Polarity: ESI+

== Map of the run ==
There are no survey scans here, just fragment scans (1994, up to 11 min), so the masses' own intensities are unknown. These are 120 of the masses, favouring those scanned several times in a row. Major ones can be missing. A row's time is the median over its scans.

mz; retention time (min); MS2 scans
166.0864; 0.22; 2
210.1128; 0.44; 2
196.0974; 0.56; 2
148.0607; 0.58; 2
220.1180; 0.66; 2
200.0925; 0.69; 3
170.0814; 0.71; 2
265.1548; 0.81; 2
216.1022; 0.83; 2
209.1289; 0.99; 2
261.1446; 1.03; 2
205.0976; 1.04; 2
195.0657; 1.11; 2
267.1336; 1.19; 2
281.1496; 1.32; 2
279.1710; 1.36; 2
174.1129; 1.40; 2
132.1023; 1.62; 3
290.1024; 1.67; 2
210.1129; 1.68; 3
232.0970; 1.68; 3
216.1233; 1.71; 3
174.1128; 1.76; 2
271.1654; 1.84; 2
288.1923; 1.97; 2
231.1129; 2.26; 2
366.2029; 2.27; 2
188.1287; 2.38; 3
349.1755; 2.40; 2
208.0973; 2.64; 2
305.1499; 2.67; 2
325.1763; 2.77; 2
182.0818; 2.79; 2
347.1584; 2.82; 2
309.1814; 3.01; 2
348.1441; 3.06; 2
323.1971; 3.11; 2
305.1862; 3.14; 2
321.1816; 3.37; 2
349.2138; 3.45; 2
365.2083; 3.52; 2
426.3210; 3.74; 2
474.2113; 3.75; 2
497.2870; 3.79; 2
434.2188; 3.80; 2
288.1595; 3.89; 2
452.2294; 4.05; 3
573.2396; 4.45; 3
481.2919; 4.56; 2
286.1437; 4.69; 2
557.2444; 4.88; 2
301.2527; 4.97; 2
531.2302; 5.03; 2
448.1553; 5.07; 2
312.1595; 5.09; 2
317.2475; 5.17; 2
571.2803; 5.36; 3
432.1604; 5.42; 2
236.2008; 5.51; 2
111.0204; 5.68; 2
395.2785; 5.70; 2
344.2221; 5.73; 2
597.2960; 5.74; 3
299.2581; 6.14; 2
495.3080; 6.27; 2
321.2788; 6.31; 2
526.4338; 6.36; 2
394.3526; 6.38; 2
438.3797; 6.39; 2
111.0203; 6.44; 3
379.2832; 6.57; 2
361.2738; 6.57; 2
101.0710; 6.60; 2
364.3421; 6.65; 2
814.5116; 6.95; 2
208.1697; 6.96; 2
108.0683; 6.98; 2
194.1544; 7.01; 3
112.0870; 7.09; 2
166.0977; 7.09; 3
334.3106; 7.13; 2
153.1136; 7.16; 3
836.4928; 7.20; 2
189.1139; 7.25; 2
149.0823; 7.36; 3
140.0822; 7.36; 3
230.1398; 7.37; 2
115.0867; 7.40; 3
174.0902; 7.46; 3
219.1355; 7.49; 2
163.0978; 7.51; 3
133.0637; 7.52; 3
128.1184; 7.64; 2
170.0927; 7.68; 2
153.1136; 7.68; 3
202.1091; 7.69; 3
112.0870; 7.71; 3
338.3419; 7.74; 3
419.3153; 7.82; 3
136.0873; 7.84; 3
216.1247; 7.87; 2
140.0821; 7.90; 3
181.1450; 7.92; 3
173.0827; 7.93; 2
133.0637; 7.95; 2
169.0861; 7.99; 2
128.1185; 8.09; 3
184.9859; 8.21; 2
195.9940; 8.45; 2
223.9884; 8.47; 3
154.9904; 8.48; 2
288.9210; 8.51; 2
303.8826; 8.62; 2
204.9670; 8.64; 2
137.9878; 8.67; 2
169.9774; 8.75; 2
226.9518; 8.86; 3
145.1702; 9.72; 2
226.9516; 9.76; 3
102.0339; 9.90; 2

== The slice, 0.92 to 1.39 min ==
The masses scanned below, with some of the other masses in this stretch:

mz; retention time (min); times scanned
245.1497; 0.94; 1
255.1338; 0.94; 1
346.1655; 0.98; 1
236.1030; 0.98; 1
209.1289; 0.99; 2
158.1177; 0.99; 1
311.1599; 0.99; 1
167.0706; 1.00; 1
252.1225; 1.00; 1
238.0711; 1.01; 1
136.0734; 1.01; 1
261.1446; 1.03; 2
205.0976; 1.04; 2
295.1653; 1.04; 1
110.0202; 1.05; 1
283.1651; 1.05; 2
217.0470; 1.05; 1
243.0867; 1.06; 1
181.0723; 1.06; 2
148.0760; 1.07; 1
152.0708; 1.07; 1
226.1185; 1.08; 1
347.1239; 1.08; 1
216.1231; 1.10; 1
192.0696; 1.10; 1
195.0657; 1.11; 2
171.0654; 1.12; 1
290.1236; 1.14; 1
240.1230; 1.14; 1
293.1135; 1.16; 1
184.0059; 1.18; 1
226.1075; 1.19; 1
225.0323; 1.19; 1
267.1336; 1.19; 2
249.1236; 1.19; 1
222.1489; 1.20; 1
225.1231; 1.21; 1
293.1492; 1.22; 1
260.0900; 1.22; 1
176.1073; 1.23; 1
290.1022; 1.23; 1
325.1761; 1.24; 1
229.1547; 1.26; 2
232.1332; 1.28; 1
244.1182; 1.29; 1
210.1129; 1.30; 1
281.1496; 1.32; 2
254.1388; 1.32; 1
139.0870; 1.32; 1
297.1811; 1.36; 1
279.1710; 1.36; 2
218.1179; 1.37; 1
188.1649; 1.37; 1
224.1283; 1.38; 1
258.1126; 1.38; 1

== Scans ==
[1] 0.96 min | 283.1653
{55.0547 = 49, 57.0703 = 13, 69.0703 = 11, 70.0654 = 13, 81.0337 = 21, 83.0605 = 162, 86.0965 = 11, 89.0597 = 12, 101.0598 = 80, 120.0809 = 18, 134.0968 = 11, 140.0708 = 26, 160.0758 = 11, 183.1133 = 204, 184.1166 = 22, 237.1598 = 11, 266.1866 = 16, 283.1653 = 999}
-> Ion formula probably C14H23N2O4+.
Annotated peaks:
- 55.0547 C4H7+
- 57.0703 C4H9+
- 69.0703 C5H9+
- 70.0654 C4H8N+
- 81.0337 C5H5O+
- 83.0605 C4H7N2+
- 86.0965 C5H12N+
- 101.0598 C5H9O2+
- 120.0809 C8H10N+
- 134.0968 C9H12N+
- 140.0708 C7H10NO2+
- 183.1133 C9H15N2O2+
- 237.1598 C13H21N2O2+ loss of CH2O2
- 283.1653 C14H23N2O4+ (precursor)

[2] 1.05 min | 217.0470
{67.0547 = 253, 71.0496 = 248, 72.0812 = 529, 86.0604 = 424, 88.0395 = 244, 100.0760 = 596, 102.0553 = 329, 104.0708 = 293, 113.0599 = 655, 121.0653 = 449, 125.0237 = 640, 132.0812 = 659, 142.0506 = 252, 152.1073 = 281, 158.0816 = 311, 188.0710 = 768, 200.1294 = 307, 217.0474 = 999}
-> Fragments with one fitting formula: 142.0506 C6H8NO3+, 125.0237 C6H5O3+, 121.0653 C8H9O+, 113.0599 C6H9O2+, 102.0553 C4H8NO2+, 100.0760 C5H10NO+, 88.0395 C3H6NO2+, 86.0604 C4H8NO+, 72.0812 C4H10N+, 71.0496 C4H7O+, 67.0547 C5H7+. No formula scored well. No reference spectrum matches.

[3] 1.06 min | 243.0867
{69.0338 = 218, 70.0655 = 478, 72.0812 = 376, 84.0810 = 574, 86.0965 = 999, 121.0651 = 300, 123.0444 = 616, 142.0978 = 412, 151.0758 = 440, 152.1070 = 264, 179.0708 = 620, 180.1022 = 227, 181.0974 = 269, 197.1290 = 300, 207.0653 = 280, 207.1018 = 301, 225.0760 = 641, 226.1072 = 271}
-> Ion formula probably C12H11N4O2+. The call may need more than this one scan.

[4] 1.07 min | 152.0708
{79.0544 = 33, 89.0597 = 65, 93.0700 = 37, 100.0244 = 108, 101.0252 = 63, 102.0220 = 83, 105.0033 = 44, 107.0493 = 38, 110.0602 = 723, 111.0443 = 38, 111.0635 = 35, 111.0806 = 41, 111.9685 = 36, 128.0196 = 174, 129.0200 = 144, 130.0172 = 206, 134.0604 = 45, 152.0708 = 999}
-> [M+H]+ of C8H9NO2, probably Acetaminophen, CC(=O)Nc1ccc(O)cc1.
Structure candidates for C8H9NO2 [M+H]+, most likely first:
- Acetaminophen, CC(=O)Nc1ccc(O)cc1, p=0.78
- other, p=0.22
Annotated peaks:
- 79.0544 C6H7+ loss of C2H3NO2
- 93.0700 C7H9+ loss of CHNO2
- 107.0493 C7H7O+ loss of CH3NO
- 110.0602 C6H8NO+ loss of C2H2O
- 111.0443 C6H7O2+ loss of C2H3N
- 134.0604 C8H8NO+ loss of H2O
- 152.0708 C8H10NO2+ (precursor)

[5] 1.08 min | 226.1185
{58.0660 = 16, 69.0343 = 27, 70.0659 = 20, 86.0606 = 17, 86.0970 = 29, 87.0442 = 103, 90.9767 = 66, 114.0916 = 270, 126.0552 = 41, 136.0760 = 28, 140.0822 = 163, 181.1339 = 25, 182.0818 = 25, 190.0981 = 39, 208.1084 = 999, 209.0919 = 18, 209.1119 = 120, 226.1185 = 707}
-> C10H16N3O3+; most likely C10H15N3O3 as [M+H]+. No structure assigned.
Structure candidates for C10H15N3O3 [M+H]+, most likely first:
- O=C(O)CCCn1nc2n(c1=O)CCCC2, p=0.07
- 4-[(4-methoxy-6-methylpyrimidin-2-yl)amino]butanoic acid, COc1cc(C)nc(NCCCC(=O)O)n1, p=0.07
- other, p=0.86
Annotated peaks:
- 87.0442 C4H7O2+
- 114.0916 C6H12NO+
- 126.0552 C6H8NO2+
- 140.0822 C6H10N3O+ loss of C4H6O2
- 208.1084 C10H14N3O2+ loss of H2O
- 226.1185 C10H16N3O3+ (precursor)

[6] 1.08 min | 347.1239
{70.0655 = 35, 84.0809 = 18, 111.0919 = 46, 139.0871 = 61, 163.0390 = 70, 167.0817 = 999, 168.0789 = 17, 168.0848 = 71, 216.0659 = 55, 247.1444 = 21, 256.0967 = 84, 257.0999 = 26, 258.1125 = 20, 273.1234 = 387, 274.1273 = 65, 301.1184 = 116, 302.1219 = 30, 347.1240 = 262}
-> C17H19N2O6+; most likely C17H18N2O6 as [M+H]+. No structure assigned.
Annotated peaks:
- 111.0919 C6H11N2+
- 139.0871 C7H11N2O+
- 163.0390 C9H7O3+
- 167.0817 C8H11N2O2+
- 216.0659 C12H10NO3+
- 256.0967 C15H14NO3+ loss of C2H5NO3
- 273.1234 C15H17N2O3+ loss of C2H2O3
- 301.1184 C16H17N2O4+ loss of CH2O2
- 347.1240 C17H19N2O6+ (precursor)

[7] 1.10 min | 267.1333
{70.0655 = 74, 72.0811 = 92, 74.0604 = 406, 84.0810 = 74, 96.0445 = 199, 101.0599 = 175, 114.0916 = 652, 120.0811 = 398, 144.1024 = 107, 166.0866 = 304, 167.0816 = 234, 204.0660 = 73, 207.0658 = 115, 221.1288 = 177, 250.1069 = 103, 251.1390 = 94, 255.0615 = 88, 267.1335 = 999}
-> [M+H]+ of C13H18N2O4; a weak lead is H-Thr-Phe-OH, CC(O)C(N)C(=O)NC(Cc1ccccc1)C(=O)O or something close to it.
Structure candidates for C13H18N2O4 [M+H]+, most likely first:
- H-Thr-Phe-OH, CC(O)C(N)C(=O)NC(Cc1ccccc1)C(=O)O, p=0.32
- COCC(N)C(=O)NC(Cc1ccccc1)C(=O)O, p=0.06
- other, p=0.62
Annotated peaks:
- 70.0655 C4H8N+
- 72.0811 C4H10N+
- 74.0604 C3H8NO+
- 84.0810 C5H10N+
- 96.0445 C5H6NO+
- 101.0599 C5H9O2+
- 114.0916 C6H12NO+
- 120.0811 C8H10N+
- 144.1024 C7H14NO2+
- 166.0866 C9H12NO2+
- 167.0816 C8H11N2O2+
- 204.0660 C11H10NO3+
- 207.0658 C11H11O4+ loss of C2H8N2
- 221.1288 C12H17N2O2+ loss of CH2O2
- 250.1069 C13H16NO4+ loss of NH3
- 267.1335 C13H19N2O4+ (precursor)

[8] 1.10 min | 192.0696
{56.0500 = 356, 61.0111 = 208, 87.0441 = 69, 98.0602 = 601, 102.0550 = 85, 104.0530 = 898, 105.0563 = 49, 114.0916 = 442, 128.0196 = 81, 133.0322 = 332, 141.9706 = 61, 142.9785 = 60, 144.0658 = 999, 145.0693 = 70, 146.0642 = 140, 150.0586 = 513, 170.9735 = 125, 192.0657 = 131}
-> Putatively N-acetyl-dl-methionine (C7H13NO3S, [M+H]+): CSCCC(NC(C)=O)C(=O)O Alternative with the same formula: CCCC(=O)NC(CS)C(=O)O.
Annotated peaks:
- 56.0500 C3H6N+
- 61.0111 C2H5S+
- 98.0602 C5H8NO+ loss of C2H6O2S
- 102.0550 C4H8NO2+ loss of C3H6OS
- 104.0530 C4H10NS+ loss of C3H4O3
- 114.0916 C6H12NO+ loss of CH2O2S
- 133.0322 C5H9O2S+ loss of C2H5NO
- 144.0658 C6H10NO3+ loss of CH4S
- 146.0642 C6H12NOS+ loss of CH2O2
- 150.0586 C5H12NO2S+ loss of C2H2O

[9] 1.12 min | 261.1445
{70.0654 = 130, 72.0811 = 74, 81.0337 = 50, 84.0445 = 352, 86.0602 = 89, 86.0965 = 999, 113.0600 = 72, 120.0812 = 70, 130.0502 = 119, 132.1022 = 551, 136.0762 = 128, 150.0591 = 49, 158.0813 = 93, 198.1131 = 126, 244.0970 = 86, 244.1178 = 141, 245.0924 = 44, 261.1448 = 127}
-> C11H20N2O5, [M+H]+: gamma-Glutamylleucine or an isomer (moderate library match). O=C(CCC(N)C(=O)O)NC(CC(C)C)C(=O)O.
Annotated peaks:
- 84.0445 C4H6NO+
- 86.0602 C4H8NO+
- 86.0965 C5H12N+
- 130.0502 C5H8NO3+
- 132.1022 C6H14NO2+
- 198.1131 C10H16NO3+ loss of CH5NO2
- 244.1178 C11H18NO5+ loss of NH3
- 261.1448 C11H21N2O5+ (precursor)

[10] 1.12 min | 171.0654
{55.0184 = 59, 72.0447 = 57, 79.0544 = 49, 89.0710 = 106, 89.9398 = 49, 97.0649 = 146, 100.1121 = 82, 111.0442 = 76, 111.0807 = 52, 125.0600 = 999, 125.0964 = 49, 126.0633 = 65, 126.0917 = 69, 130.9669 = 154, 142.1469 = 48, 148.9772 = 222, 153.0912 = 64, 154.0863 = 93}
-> C8H11O4+; most likely C8H10O4 as [M+H]+. No structure assigned.
Annotated peaks:
- 55.0184 C3H3O+
- 79.0544 C6H7+ loss of C2H4O4
- 97.0649 C6H9O+ loss of C2H2O3
- 111.0442 C6H7O2+ loss of C2H4O2
- 125.0600 C7H9O2+ loss of CH2O2

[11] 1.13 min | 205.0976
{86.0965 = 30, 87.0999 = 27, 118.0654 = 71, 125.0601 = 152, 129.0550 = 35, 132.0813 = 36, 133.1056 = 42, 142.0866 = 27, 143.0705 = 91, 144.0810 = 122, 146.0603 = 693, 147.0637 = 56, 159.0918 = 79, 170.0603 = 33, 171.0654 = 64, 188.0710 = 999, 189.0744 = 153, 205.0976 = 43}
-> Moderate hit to Tryptophan, NC(Cc1c[nH]c2ccccc12)C(=O)O; C11H12N2O2 as [M+H]+. The formula is firmer than the structure. Alternative with the same formula: O=C(O)CNCc1c[nH]c2ccccc12.
Annotated peaks:
- 118.0654 C8H8N+ loss of C3H5NO2
- 132.0813 C9H10N+ loss of C2H3NO2
- 144.0810 C10H10N+ loss of CH3NO2
- 146.0603 C9H8NO+ loss of C2H5NO
- 159.0918 C10H11N2+ loss of CH2O2
- 170.0603 C11H8NO+ loss of H2O + NH3
- 188.0710 C11H10NO2+ loss of NH3
- 205.0976 C11H13N2O2+ (precursor)

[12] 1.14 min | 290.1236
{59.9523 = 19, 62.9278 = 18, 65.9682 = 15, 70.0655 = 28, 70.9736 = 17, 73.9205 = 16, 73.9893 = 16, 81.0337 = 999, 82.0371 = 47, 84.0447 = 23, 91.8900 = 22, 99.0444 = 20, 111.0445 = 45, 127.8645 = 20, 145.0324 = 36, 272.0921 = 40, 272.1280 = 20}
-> Formula candidates: C12H20NO7+ 0.82. If C12H20NO7+: fragments: 111.0445 C6H7O2+, 81.0337 C5H5O+. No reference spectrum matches.

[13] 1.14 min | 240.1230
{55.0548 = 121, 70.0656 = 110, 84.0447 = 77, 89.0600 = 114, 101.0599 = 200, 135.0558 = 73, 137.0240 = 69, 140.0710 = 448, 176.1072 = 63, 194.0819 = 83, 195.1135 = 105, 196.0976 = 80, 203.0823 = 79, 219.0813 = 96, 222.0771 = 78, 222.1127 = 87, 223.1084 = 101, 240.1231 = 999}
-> The ion is C12H18NO4+.
Annotated peaks:
- 55.0548 C4H7+
- 70.0656 C4H8N+
- 84.0447 C4H6NO+
- 89.0600 C4H9O2+
- 101.0599 C5H9O2+
- 137.0240 C7H5O3+
- 140.0710 C7H10NO2+
- 176.1072 C11H14NO+ loss of CH2O2 + H2O
- 194.0819 C10H12NO3+ loss of C2H6O
- 196.0976 C10H14NO3+ loss of C2H4O
- 222.1127 C12H16NO3+ loss of H2O
- 240.1231 C12H18NO4+ (precursor)

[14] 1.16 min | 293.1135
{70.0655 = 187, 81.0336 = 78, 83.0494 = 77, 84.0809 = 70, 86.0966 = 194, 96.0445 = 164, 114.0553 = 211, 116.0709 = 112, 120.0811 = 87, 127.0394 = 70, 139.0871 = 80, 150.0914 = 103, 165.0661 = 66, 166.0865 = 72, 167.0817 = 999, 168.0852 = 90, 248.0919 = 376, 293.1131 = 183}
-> C14H17N2O5+; most likely C14H16N2O5 as [M+H]+. No structure assigned.
Annotated peaks:
- 70.0655 C4H8N+
- 81.0336 C5H5O+
- 83.0494 C5H7O+
- 84.0809 C5H10N+
- 86.0966 C5H12N+
- 96.0445 C5H6NO+
- 114.0553 C5H8NO2+
- 116.0709 C5H10NO2+
- 120.0811 C8H10N+
- 127.0394 C6H7O3+
- 139.0871 C7H11N2O+
- 150.0914 C9H12NO+
- 165.0661 C8H9N2O2+
- 166.0865 C9H12NO2+
- 167.0817 C8H11N2O2+
- 248.0919 C13H14NO4+ loss of CH3NO
- 293.1131 C14H17N2O5+ (precursor)

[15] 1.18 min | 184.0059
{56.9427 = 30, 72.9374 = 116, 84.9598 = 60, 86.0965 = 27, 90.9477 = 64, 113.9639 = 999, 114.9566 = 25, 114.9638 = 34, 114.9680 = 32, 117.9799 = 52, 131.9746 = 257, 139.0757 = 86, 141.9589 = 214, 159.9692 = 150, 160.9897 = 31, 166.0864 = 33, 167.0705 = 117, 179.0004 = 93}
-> Likely inorganic or metal-containing ion.

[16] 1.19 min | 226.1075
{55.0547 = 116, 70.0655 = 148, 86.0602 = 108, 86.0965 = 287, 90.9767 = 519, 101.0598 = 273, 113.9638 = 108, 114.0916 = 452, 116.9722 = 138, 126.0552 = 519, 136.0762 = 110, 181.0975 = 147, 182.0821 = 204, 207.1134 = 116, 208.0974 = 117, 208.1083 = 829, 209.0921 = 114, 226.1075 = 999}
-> C11H16NO4+; most likely C11H15NO4 as [M+H]+. No structure assigned.
Annotated peaks:
- 55.0547 C4H7+
- 70.0655 C4H8N+
- 86.0602 C4H8NO+
- 86.0965 C5H12N+
- 101.0598 C5H9O2+
- 114.0916 C6H12NO+
- 126.0552 C6H8NO2+
- 136.0762 C8H10NO+ loss of C3H6O3
- 182.0821 C9H12NO3+ loss of C2H4O
- 208.0974 C11H14NO3+ loss of H2O
- 226.1075 C11H16NO4+ (precursor)

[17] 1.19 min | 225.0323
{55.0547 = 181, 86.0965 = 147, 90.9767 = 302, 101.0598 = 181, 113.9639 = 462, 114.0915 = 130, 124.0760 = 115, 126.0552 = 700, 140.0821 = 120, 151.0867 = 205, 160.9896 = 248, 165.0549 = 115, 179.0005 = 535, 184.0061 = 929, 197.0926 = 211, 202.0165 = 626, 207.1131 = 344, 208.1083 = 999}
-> Fragments with one fitting formula: 126.0552 C6H8NO2+, 55.0547 C4H7+. No formula scored well. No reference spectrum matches.

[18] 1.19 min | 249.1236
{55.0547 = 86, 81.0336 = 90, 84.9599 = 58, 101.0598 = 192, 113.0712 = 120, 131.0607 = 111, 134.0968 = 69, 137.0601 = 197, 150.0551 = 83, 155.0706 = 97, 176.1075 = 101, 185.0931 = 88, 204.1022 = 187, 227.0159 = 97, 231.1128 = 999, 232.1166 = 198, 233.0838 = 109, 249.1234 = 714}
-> The ion is C13H17N2O3+.
Annotated peaks:
- 55.0547 C4H7+
- 81.0336 C5H5O+
- 101.0598 C5H9O2+
- 113.0712 C5H9N2O+
- 131.0607 C8H7N2+
- 134.0968 C9H12N+
- 137.0601 C8H9O2+
- 150.0551 C8H8NO2+ loss of C5H9NO
- 155.0706 C8H11O3+ loss of C5H6N2
- 176.1075 C11H14NO+ loss of C2H3NO2
- 185.0931 C8H13N2O3+ loss of C5H4
- 204.1022 C12H14NO2+ loss of CH3NO
- 231.1128 C13H15N2O2+ loss of H2O
- 249.1234 C13H17N2O3+ (precursor)

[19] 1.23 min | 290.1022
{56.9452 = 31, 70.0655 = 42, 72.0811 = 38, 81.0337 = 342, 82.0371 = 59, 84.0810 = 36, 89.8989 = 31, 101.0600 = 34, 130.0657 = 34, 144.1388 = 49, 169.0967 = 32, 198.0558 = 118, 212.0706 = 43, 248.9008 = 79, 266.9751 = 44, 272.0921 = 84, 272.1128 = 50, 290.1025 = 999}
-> C15H16NO5+; most likely C15H15NO5 as [M+H]+. No structure assigned.
Structure candidates for C15H15NO5 [M+H]+, most likely first:
- COC(=O)C1C2C=CC3(CN(Cc4ccco4)C(=O)C13)O2, p=0.13
- other, p=0.87
Annotated peaks:
- 70.0655 C4H8N+
- 72.0811 C4H10N+
- 81.0337 C5H5O+
- 84.0810 C5H10N+
- 101.0600 C5H9O2+
- 130.0657 C9H8N+
- 198.0558 C12H8NO2+ loss of C3H8O3
- 212.0706 C13H10NO2+ loss of C2H6O3
- 272.0921 C15H14NO4+ loss of H2O
- 290.1025 C15H16NO5+ (precursor)

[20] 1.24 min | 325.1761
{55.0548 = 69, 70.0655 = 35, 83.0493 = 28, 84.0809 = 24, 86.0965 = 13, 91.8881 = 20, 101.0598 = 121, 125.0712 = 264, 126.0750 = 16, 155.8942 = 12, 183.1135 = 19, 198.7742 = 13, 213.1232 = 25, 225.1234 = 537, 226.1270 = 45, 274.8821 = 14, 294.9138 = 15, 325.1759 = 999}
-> Ion formula probably C16H25N2O5+. Another ion of the same compound would help confirm this.
Annotated peaks:
- 55.0548 C4H7+
- 70.0655 C4H8N+
- 83.0493 C5H7O+
- 84.0809 C5H10N+
- 101.0598 C5H9O2+
- 125.0712 C6H9N2O+
- 213.1232 C10H17N2O3+
- 225.1234 C11H17N2O3+
- 325.1759 C16H25N2O5+ (precursor)

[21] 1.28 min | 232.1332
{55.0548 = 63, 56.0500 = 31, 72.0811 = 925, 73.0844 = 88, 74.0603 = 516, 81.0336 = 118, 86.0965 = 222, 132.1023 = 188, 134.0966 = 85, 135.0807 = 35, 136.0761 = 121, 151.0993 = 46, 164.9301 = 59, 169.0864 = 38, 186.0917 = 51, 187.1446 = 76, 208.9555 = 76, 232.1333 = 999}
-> The ion is C14H18NO2+.
Annotated peaks:
- 55.0548 C4H7+
- 72.0811 C4H10N+
- 74.0603 C3H8NO+
- 81.0336 C5H5O+
- 86.0965 C5H12N+
- 132.1023 C6H14NO2+
- 134.0966 C9H12N+ loss of C5H6O2
- 136.0761 C8H10NO+ loss of C6H8O
- 186.0917 C12H12NO+ loss of C2H6O
- 232.1333 C14H18NO2+ (precursor)

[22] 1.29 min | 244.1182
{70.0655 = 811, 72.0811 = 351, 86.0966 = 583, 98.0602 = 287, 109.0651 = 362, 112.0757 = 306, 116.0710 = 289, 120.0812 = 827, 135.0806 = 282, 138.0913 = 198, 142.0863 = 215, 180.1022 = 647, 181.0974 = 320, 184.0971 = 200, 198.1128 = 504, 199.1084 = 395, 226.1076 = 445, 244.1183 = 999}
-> C11H18NO5+; most likely C11H17NO5 as [M+H]+. No structure assigned. Likely class: Carboxylic acids and derivatives.
Structure candidates for C11H17NO5 [M+H]+, most likely first:
- CC(C)C(NC(=O)CC=CCC(=O)O)C(=O)O (in silico), p=0.12
- O=C(O)CCCCC(=O)N1CCCC1C(=O)O (in silico), p=0.03
- other, p=0.85
Annotated peaks:
- 70.0655 C4H8N+
- 72.0811 C4H10N+
- 86.0966 C5H12N+
- 98.0602 C5H8NO+
- 109.0651 C7H9O+
- 112.0757 C6H10NO+
- 116.0710 C5H10NO2+
- 120.0812 C8H10N+
- 135.0806 C9H11O+
- 138.0913 C8H12NO+
- 142.0863 C7H12NO2+
- 180.1022 C10H14NO2+ loss of CH2O2 + H2O
- 184.0971 C9H14NO3+ loss of C2H4O2
- 198.1128 C10H16NO3+ loss of CH2O2
- 226.1076 C11H16NO4+ loss of H2O
- 244.1183 C11H18NO5+ (precursor)

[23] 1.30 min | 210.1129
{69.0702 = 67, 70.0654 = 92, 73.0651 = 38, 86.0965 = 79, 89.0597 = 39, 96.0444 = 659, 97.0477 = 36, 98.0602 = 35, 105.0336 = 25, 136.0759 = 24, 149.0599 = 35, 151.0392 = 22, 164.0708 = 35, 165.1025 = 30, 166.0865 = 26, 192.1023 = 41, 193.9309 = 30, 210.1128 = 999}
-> The ion is C11H16NO3+.
Annotated peaks:
- 69.0702 C5H9+
- 70.0654 C4H8N+
- 73.0651 C4H9O+
- 86.0965 C5H12N+
- 96.0444 C5H6NO+
- 98.0602 C5H8NO+
- 149.0599 C9H9O2+ loss of C2H7NO
- 164.0708 C9H10NO2+ loss of C2H6O
- 192.1023 C11H14NO2+ loss of H2O
- 210.1128 C11H16NO3+ (precursor)

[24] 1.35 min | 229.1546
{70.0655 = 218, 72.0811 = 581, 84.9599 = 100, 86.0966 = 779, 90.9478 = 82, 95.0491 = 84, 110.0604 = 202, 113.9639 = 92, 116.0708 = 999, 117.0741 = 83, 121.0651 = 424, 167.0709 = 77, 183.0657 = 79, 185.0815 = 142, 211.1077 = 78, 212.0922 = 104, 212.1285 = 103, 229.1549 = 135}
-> [M+H]+ of C11H20N2O3; a weak lead is Leucylproline, CC(C)CC(N)C(=O)N1CCCC1C(=O)O or something close to it.
Structure candidates for C11H20N2O3 [M+H]+, most likely first:
- Leucylproline, CC(C)CC(N)C(=O)N1CCCC1C(=O)O, p=0.15
- H-Ile-Pro-OH, CCC(C)C(N)C(=O)N1CCCC1C(=O)O, p=0.03
- other, p=0.82
Annotated peaks:
- 70.0655 C4H8N+
- 72.0811 C4H10N+
- 86.0966 C5H12N+
- 95.0491 C6H7O+
- 110.0604 C6H8NO+
- 116.0708 C5H10NO2+
- 121.0651 C8H9O+
- 212.1285 C11H18NO3+ loss of NH3
- 229.1549 C11H21N2O3+ (precursor)

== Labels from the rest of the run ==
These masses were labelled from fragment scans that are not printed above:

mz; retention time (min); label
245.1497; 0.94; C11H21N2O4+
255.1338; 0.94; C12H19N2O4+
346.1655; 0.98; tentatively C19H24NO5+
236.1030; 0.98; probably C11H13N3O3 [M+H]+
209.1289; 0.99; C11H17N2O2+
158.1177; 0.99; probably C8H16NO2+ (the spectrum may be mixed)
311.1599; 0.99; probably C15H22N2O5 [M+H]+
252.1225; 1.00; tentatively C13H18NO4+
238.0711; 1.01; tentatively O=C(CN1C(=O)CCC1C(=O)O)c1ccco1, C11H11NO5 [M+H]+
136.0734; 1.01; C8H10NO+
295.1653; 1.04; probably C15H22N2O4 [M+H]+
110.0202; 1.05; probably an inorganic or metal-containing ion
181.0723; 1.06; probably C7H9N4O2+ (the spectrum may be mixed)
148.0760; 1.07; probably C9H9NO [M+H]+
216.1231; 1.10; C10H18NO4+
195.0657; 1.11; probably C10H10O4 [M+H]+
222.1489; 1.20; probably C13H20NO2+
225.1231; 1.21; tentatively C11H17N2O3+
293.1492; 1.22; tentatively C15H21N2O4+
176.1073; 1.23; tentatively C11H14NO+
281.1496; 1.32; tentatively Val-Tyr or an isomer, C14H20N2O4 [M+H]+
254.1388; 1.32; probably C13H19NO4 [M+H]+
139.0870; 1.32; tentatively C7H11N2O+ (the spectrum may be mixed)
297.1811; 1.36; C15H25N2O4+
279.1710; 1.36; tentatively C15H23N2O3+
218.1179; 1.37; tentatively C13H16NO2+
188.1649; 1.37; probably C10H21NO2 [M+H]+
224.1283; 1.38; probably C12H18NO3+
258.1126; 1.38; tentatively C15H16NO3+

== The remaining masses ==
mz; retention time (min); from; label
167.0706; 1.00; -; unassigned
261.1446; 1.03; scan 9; tentatively gamma-Glutamylleucine or an isomer, C11H20N2O5 [M+H]+
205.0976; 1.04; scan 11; tentatively Tryptophan or an isomer, C11H12N2O2 [M+H]+
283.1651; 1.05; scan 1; tentatively C14H23N2O4+
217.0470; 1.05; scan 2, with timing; probably [M+Na]+ of the molecule that gives 195.0657 (C10H10O4)
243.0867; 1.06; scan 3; tentatively C12H11N4O2+
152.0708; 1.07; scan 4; likely Acetaminophen, C8H9NO2 [M+H]+
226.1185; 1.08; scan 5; probably C10H15N3O3 [M+H]+
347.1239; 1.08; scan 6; probably C17H18N2O6 [M+H]+
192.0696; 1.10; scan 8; putatively N-acetyl-dl-methionine or an isomer, C7H13NO3S [M+H]+
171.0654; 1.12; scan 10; probably C8H10O4 [M+H]+
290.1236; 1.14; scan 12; unassigned
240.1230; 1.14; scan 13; C12H18NO4+
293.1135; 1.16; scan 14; probably C14H16N2O5 [M+H]+
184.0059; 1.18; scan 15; probably an inorganic or metal-containing ion
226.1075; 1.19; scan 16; probably C11H15NO4 [M+H]+
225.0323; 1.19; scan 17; unassigned
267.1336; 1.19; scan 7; tentatively H-Thr-Phe-OH or an isomer, C13H18N2O4 [M+H]+
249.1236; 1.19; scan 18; C13H17N2O3+
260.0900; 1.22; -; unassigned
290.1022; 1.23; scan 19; probably C15H15NO5 [M+H]+
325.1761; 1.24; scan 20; tentatively C16H25N2O5+
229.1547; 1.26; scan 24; tentatively Leucylproline or an isomer, C11H20N2O3 [M+H]+
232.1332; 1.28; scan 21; C14H18NO2+
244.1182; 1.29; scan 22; probably C11H17NO5 [M+H]+
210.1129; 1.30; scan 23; C11H16NO3+

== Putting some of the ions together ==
- At 1.11 min, 2 masses probably come from one molecule, C10H10O4: 195.0657 [M+H]+ and 217.0470 [M+Na]+.